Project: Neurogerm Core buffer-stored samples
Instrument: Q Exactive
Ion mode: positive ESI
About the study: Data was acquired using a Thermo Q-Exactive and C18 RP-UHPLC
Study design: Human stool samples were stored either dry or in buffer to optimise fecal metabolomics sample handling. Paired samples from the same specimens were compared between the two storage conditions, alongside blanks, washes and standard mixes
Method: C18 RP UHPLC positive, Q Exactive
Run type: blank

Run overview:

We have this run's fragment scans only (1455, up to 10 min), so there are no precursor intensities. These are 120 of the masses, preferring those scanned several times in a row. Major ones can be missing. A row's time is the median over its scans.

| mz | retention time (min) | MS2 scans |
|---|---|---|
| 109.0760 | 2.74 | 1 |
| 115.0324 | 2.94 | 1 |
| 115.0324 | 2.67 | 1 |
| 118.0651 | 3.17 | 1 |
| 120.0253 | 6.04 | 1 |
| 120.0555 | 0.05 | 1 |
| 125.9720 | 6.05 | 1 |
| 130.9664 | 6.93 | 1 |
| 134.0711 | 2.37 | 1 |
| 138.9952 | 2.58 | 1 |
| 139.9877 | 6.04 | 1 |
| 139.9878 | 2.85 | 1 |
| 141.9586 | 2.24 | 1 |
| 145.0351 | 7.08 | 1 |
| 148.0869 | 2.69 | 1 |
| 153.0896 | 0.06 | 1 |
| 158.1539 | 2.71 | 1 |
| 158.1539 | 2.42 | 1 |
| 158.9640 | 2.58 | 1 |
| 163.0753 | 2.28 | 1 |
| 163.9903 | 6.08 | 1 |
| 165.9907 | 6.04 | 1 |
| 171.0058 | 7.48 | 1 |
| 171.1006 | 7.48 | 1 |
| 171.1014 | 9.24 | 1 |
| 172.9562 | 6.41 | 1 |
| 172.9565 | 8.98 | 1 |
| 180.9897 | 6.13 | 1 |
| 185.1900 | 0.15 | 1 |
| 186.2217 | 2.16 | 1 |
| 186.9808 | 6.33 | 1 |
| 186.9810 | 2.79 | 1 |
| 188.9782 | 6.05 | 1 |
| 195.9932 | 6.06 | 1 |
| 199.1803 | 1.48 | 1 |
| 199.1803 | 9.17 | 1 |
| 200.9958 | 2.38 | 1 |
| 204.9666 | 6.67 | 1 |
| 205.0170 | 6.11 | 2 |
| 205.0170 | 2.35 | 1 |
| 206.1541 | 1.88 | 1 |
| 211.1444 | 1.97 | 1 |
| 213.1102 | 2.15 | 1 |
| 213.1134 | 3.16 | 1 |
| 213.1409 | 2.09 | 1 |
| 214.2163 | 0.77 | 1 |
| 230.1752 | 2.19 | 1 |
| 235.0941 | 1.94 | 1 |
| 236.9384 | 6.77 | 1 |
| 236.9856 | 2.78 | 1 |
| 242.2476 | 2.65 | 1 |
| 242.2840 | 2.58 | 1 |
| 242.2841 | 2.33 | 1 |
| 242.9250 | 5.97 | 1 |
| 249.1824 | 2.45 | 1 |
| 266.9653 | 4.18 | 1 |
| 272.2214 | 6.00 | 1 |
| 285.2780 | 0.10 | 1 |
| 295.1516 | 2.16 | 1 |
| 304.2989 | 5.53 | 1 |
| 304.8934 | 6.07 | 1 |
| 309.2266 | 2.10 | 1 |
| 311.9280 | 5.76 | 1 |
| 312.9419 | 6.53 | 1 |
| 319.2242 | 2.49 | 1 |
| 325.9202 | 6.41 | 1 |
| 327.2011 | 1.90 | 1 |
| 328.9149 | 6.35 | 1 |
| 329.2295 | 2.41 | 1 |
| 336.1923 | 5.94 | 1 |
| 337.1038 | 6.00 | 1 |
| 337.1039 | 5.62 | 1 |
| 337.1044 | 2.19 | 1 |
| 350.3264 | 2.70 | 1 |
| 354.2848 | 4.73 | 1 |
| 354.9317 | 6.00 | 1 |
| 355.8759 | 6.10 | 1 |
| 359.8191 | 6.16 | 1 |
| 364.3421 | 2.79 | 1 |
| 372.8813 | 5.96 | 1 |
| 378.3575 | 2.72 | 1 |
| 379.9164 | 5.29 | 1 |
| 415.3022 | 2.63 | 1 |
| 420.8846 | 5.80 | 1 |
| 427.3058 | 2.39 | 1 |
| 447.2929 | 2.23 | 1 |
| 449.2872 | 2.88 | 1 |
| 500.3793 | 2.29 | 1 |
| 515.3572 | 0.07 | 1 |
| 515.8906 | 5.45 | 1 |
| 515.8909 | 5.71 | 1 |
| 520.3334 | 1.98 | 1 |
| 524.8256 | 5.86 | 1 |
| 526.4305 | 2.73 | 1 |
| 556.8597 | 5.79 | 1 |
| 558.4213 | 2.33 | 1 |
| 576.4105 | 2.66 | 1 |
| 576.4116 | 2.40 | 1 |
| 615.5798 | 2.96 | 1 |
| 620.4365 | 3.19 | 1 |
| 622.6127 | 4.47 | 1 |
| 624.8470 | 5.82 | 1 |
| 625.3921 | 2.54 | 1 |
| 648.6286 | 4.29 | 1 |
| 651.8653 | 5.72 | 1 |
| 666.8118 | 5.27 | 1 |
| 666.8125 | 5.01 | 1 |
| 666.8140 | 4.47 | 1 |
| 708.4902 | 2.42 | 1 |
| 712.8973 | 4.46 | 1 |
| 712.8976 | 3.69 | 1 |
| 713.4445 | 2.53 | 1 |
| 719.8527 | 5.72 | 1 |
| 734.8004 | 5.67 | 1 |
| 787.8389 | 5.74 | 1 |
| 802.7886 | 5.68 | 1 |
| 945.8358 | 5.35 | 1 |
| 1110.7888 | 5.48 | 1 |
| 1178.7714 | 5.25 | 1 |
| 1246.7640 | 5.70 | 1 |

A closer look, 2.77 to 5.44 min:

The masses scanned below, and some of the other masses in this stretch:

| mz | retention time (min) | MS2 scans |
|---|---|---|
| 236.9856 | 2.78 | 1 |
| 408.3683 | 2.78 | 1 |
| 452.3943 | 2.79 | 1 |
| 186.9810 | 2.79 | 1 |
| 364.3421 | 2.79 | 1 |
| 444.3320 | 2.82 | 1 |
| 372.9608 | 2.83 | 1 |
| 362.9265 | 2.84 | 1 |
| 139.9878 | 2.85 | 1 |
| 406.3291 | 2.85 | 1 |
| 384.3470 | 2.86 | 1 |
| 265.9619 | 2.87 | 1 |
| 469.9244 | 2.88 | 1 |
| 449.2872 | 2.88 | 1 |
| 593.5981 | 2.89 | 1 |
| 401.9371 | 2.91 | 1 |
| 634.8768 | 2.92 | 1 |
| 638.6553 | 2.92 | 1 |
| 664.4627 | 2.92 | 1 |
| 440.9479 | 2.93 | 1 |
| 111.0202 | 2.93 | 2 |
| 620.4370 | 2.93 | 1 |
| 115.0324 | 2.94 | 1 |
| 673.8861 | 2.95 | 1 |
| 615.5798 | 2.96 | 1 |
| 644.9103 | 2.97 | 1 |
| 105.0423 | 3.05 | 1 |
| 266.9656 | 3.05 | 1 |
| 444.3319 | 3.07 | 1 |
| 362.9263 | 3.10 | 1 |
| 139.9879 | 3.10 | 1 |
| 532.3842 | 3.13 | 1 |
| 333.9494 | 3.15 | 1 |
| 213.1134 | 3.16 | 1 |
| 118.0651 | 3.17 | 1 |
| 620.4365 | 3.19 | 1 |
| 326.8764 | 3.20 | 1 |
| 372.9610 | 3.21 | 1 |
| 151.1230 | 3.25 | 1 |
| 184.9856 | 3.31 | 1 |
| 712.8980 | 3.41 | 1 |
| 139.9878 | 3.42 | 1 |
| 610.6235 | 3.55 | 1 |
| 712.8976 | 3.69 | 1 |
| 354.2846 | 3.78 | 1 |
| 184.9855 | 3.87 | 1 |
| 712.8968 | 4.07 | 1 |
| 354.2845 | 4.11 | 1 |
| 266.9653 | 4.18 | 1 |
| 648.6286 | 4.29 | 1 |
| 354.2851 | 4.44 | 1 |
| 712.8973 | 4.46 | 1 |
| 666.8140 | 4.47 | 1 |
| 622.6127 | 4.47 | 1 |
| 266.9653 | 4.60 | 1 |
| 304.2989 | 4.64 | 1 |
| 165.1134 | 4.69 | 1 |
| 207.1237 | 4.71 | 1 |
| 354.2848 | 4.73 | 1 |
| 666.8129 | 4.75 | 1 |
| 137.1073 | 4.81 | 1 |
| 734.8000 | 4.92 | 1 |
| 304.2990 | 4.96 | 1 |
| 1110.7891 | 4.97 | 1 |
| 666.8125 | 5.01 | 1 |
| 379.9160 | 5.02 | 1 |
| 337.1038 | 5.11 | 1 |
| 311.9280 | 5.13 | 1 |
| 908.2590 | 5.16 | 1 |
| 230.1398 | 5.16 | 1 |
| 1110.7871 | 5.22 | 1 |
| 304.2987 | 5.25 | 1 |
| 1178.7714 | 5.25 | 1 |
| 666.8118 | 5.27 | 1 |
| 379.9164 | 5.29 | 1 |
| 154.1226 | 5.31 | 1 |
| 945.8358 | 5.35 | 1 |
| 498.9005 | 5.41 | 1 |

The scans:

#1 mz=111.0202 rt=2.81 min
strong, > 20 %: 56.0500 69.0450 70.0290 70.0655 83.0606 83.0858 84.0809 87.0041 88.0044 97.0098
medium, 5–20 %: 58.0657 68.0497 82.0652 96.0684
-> Unknown.

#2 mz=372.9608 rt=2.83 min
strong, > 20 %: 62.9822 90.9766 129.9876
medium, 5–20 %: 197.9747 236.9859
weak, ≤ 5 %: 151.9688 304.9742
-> Reads as inorganic or metal-containing ion. Confidence 0.80.

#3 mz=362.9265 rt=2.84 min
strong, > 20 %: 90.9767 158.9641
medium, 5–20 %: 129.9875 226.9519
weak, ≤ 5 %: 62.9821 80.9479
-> Reads as salt cluster ion. Confidence 0.94.

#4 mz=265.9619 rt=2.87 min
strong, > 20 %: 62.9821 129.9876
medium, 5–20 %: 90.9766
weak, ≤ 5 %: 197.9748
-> Reads as inorganic or metal-containing ion. Confidence 0.80.

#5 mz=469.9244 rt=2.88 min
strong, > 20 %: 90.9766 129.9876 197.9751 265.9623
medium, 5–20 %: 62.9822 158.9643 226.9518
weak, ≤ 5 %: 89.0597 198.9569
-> Reads as inorganic or metal-containing ion. Confidence 0.80.

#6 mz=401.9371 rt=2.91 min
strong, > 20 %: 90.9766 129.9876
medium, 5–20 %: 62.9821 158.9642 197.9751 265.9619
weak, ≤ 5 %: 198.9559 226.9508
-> Reads as inorganic or metal-containing ion. Confidence 0.80.

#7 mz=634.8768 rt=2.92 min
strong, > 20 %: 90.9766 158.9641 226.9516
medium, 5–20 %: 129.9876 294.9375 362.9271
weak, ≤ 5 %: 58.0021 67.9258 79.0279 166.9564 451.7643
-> Reads as salt cluster ion. Confidence 0.80.

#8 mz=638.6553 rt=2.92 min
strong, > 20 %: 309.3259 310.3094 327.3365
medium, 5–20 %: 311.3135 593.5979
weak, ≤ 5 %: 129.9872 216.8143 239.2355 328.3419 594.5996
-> Neutral losses: C2H7N to 593.5979. Tentative formulas, best first: C40H84N3O2+ 0.24.

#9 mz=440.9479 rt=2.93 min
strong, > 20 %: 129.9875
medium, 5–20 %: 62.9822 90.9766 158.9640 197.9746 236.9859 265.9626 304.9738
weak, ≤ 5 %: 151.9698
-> Reads as inorganic or metal-containing ion. Confidence 0.80.

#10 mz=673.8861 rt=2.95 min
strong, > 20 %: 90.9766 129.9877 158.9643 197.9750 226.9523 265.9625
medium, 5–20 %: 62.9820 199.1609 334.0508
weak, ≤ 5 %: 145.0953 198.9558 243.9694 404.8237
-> Reads as inorganic or metal-containing ion. Confidence 0.80.

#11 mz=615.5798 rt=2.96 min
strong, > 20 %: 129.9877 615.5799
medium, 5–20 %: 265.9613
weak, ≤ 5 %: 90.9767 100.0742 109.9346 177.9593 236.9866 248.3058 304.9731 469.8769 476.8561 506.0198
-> Ion formula C38H76N2NaO2+; adduct and structure open. Another ion of the same compound would help confirm this.

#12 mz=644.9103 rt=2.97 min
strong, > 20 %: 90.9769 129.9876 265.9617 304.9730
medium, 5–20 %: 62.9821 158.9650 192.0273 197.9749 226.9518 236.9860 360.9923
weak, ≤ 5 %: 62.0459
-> Reads as inorganic or metal-containing ion. Confidence 0.80.

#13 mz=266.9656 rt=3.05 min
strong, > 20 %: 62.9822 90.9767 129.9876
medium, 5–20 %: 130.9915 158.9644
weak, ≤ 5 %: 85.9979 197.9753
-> Reads as inorganic or metal-containing ion. Confidence 0.80.

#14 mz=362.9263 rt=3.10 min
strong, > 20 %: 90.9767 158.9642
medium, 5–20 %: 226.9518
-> Reads as salt cluster ion. Confidence 0.94.

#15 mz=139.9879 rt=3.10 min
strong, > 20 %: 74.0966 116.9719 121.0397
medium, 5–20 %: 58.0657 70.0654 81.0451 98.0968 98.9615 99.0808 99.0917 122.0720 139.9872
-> Not annotated.

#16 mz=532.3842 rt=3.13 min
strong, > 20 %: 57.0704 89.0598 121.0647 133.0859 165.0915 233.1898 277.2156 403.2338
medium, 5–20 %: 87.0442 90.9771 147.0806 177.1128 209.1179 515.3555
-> [M+NH4]+ of C28H50O8, probably CC(C)(C)CC(C)(C)c1ccc(OCCOCCOCCOCCOCCOCCOCCO)cc1. Confidence 0.77. Likely class: Benzene and substituted derivatives.
Structure candidates for C28H50O8 [M+NH4]+, most likely first: CC(C)(C)CC(C)(C)c1ccc(OCCOCCOCCOCCOCCOCCOCCO)cc1 (0.77); something else (0.23)
Peaks: m/z 515.3555 C28H51O8+ loss of NH3; m/z 403.2338 C20H35O8+; m/z 277.2156 C18H29O2+; m/z 233.1898 C16H25O+; m/z 209.1179 C12H17O3+; m/z 165.0915 C10H13O2+; m/z 147.0806 C10H11O+; m/z 121.0647 C8H9O+; m/z 87.0442 C4H7O2+; m/z 57.0704 C4H9+

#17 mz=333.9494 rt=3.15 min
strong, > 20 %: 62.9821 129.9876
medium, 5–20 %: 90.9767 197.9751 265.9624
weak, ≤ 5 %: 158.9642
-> Reads as inorganic or metal-containing ion. Confidence 0.80.

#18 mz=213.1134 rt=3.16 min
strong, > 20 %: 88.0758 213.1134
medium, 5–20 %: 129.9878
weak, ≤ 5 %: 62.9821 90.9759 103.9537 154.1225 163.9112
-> Ion formula probably C12H13N4+. Another ion of the same compound would help confirm this.

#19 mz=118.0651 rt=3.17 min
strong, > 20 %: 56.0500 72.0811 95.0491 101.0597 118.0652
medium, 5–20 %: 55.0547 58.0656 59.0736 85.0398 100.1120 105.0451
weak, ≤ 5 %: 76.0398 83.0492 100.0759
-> Ion formula C8H8N+; adduct and structure open. Another ion of the same compound would help confirm this.

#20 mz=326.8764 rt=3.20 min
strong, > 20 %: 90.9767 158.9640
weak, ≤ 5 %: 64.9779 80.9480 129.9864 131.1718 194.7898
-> Reads as inorganic or metal-containing ion. Confidence 0.80.

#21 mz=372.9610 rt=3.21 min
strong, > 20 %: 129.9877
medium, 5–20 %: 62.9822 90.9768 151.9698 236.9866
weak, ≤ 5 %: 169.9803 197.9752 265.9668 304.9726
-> Reads as inorganic or metal-containing ion. Confidence 0.80.

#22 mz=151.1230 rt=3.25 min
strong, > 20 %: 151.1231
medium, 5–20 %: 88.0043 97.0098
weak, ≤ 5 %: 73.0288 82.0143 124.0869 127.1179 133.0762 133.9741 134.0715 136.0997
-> Ion formula probably C9H15N2+.

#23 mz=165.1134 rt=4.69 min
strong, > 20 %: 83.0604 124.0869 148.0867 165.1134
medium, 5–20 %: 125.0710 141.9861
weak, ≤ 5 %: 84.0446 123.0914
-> Ion formula C8H13N4+; adduct and structure open. Confidence 1.00.
Peaks: m/z 165.1134 precursor; m/z 148.0867 C8H10N3+ loss of NH3; m/z 124.0869 C6H10N3+ loss of C2H3N; m/z 83.0604 C4H7N2+ loss of C4H6N2

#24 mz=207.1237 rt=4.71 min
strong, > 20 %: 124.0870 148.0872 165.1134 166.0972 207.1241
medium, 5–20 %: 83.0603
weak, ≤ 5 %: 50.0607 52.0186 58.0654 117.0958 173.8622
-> Ion C10H15N4O+, likely [M+H]+ of C10H14N4O; structure open. Confidence 0.81.
Peaks: m/z 207.1241 precursor; m/z 166.0972 C8H12N3O+ loss of C2H3N; m/z 165.1134 C8H13N4+ loss of C2H2O; m/z 148.0872 C8H10N3+ loss of C2H5NO; m/z 124.0870 C6H10N3+ loss of C4H5NO; m/z 83.0603 C4H7N2+

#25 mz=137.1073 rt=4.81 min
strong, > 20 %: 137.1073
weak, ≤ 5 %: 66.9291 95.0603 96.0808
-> Ion formula C8H13N2+; adduct and structure open. Confidence 1.00.
Peaks: m/z 137.1073 precursor; m/z 96.0808 C6H10N+ loss of C2H3N; m/z 95.0603 C5H7N2+ loss of C3H6

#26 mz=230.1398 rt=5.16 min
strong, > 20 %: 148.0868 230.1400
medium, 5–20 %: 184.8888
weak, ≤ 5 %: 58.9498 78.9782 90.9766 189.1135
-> Ion C12H16N5+, likely [M+H]+ of C12H15N5; structure open. A better scan would help confirm this. Confidence 0.87.
Structure candidates for C12H15N5 [M+H]+, most likely first: Cc1cc(Nc2cc(C)nc(C)n2)nc(C)n1 (0.29); something else (0.71)
Peaks: m/z 230.1400 precursor; m/z 189.1135 C10H13N4+ loss of C2H3N; m/z 148.0868 C8H10N3+ loss of C4H6N2

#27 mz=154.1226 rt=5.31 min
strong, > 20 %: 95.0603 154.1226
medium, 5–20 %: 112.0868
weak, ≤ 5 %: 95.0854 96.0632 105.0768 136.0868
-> Ion formula probably C9H16NO+.

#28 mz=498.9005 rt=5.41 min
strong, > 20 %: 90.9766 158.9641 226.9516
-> Reads as salt cluster ion. Confidence 0.96.

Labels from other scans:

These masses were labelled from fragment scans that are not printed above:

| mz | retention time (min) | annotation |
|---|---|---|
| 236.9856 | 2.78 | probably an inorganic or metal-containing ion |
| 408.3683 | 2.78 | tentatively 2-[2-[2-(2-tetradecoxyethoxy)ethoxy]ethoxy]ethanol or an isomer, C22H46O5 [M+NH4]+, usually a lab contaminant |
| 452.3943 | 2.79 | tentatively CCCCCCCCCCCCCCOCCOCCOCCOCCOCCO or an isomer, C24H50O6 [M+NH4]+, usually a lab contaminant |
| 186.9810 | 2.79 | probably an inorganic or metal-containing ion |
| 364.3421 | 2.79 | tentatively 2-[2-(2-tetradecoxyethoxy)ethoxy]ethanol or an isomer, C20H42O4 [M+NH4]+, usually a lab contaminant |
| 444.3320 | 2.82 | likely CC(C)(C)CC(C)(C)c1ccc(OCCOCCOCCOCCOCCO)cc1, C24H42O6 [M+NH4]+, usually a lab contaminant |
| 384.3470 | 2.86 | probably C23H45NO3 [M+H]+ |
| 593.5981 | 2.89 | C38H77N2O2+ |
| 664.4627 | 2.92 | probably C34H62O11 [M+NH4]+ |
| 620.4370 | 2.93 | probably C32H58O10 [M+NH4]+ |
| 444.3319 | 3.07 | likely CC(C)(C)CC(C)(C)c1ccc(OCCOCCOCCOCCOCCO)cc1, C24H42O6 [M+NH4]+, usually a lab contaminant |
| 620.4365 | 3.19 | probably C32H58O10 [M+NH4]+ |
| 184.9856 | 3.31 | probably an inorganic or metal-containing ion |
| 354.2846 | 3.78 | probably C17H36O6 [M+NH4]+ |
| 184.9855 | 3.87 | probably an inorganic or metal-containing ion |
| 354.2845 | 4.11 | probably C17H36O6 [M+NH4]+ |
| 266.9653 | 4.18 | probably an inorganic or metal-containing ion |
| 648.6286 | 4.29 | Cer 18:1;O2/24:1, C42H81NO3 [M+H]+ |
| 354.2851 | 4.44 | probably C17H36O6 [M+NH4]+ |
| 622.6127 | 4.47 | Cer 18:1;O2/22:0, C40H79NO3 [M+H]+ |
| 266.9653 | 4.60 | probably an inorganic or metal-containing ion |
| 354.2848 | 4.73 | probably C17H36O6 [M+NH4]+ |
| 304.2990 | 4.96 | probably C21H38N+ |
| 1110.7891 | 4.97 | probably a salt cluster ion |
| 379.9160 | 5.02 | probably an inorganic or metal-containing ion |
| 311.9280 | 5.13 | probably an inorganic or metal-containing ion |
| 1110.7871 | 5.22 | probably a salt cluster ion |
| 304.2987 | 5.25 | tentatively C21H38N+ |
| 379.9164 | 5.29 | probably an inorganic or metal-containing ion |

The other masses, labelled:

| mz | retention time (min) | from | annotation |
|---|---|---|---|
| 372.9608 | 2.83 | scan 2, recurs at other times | probably an inorganic or metal-containing ion (perhaps background, or a peak's tail) |
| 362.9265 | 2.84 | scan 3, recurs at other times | probably a salt cluster ion (perhaps background, or a peak's tail) |
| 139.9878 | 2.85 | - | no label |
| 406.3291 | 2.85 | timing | probably [M+Na]+ of the molecule that gives 384.3470 (C23H45NO3) |
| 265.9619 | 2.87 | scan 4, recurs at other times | probably an inorganic or metal-containing ion (perhaps background, or a peak's tail) |
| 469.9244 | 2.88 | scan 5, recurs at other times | probably an inorganic or metal-containing ion (perhaps background, or a peak's tail) |
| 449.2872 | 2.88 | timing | probably [M+Na]+ of the molecule that gives 444.3320 (likely CC(C)(C)CC(C)(C)c1ccc(OCCOCCOCCOCCOCCO)cc1), usually a lab contaminant |
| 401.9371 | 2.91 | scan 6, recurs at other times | probably an inorganic or metal-containing ion (perhaps background, or a peak's tail) |
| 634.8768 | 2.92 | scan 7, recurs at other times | probably a salt cluster ion (perhaps background, or a peak's tail) |
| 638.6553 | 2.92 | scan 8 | no label |
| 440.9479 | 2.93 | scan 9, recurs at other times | probably an inorganic or metal-containing ion (perhaps background, or a peak's tail) |
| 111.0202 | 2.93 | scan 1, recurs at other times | no label (perhaps background, or a peak's tail) |
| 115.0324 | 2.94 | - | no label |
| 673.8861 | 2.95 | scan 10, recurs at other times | probably an inorganic or metal-containing ion (perhaps background, or a peak's tail) |
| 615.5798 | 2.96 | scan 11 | probably C38H76N2NaO2+ |
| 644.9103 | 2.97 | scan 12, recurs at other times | probably an inorganic or metal-containing ion (perhaps background, or a peak's tail) |
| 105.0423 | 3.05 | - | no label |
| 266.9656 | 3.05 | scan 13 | probably an inorganic or metal-containing ion |
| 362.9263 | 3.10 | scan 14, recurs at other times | probably a salt cluster ion (perhaps background, or a peak's tail) |
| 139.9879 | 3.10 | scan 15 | no label |
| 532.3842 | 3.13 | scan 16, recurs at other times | likely CC(C)(C)CC(C)(C)c1ccc(OCCOCCOCCOCCOCCOCCOCCO)cc1, C28H50O8 [M+NH4]+, usually a lab contaminant (perhaps background, or a peak's tail) |
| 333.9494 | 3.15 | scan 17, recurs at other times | probably an inorganic or metal-containing ion (perhaps background, or a peak's tail) |
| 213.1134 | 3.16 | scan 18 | tentatively C12H13N4+ |
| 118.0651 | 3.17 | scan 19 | probably C8H8N+ |
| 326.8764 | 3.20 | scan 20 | probably an inorganic or metal-containing ion |
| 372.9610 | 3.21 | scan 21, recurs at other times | probably an inorganic or metal-containing ion (perhaps background, or a peak's tail) |
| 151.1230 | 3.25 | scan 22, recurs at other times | tentatively C9H15N2+ (perhaps background, or a peak's tail) |
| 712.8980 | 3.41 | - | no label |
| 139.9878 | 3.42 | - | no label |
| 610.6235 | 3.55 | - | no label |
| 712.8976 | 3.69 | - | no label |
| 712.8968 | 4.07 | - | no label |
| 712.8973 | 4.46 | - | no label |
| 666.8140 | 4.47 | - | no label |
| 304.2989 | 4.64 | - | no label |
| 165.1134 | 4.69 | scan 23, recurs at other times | C8H13N4+ (perhaps background, or a peak's tail) |
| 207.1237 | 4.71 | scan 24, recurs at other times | probably C10H14N4O [M+H]+ (perhaps background, or a peak's tail) |
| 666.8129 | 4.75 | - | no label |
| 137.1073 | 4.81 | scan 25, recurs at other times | C8H13N2+ (perhaps background, or a peak's tail) |
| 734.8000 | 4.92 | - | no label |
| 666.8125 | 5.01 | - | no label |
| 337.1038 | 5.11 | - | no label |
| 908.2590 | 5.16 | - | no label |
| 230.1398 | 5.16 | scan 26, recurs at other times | probably C12H15N5 [M+H]+ (perhaps background, or a peak's tail) |
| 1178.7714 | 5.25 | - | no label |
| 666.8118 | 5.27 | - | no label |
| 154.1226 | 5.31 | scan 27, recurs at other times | tentatively C9H16NO+ (perhaps background, or a peak's tail) |
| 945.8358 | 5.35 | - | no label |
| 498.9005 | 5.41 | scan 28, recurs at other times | probably a salt cluster ion (perhaps background, or a peak's tail) |

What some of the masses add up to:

- At 2.82 min, 2 masses probably come from one molecule, likely CC(C)(C)CC(C)(C)c1ccc(OCCOCCOCCOCCOCCO)cc1 (C24H42O6), usually a lab contaminant: 444.3320 [M+NH4]+ and 449.2872 [M+Na]+.
- At 2.86 min, 2 masses probably come from one molecule, C23H45NO3: 384.3470 [M+H]+ and 406.3291 [M+Na]+.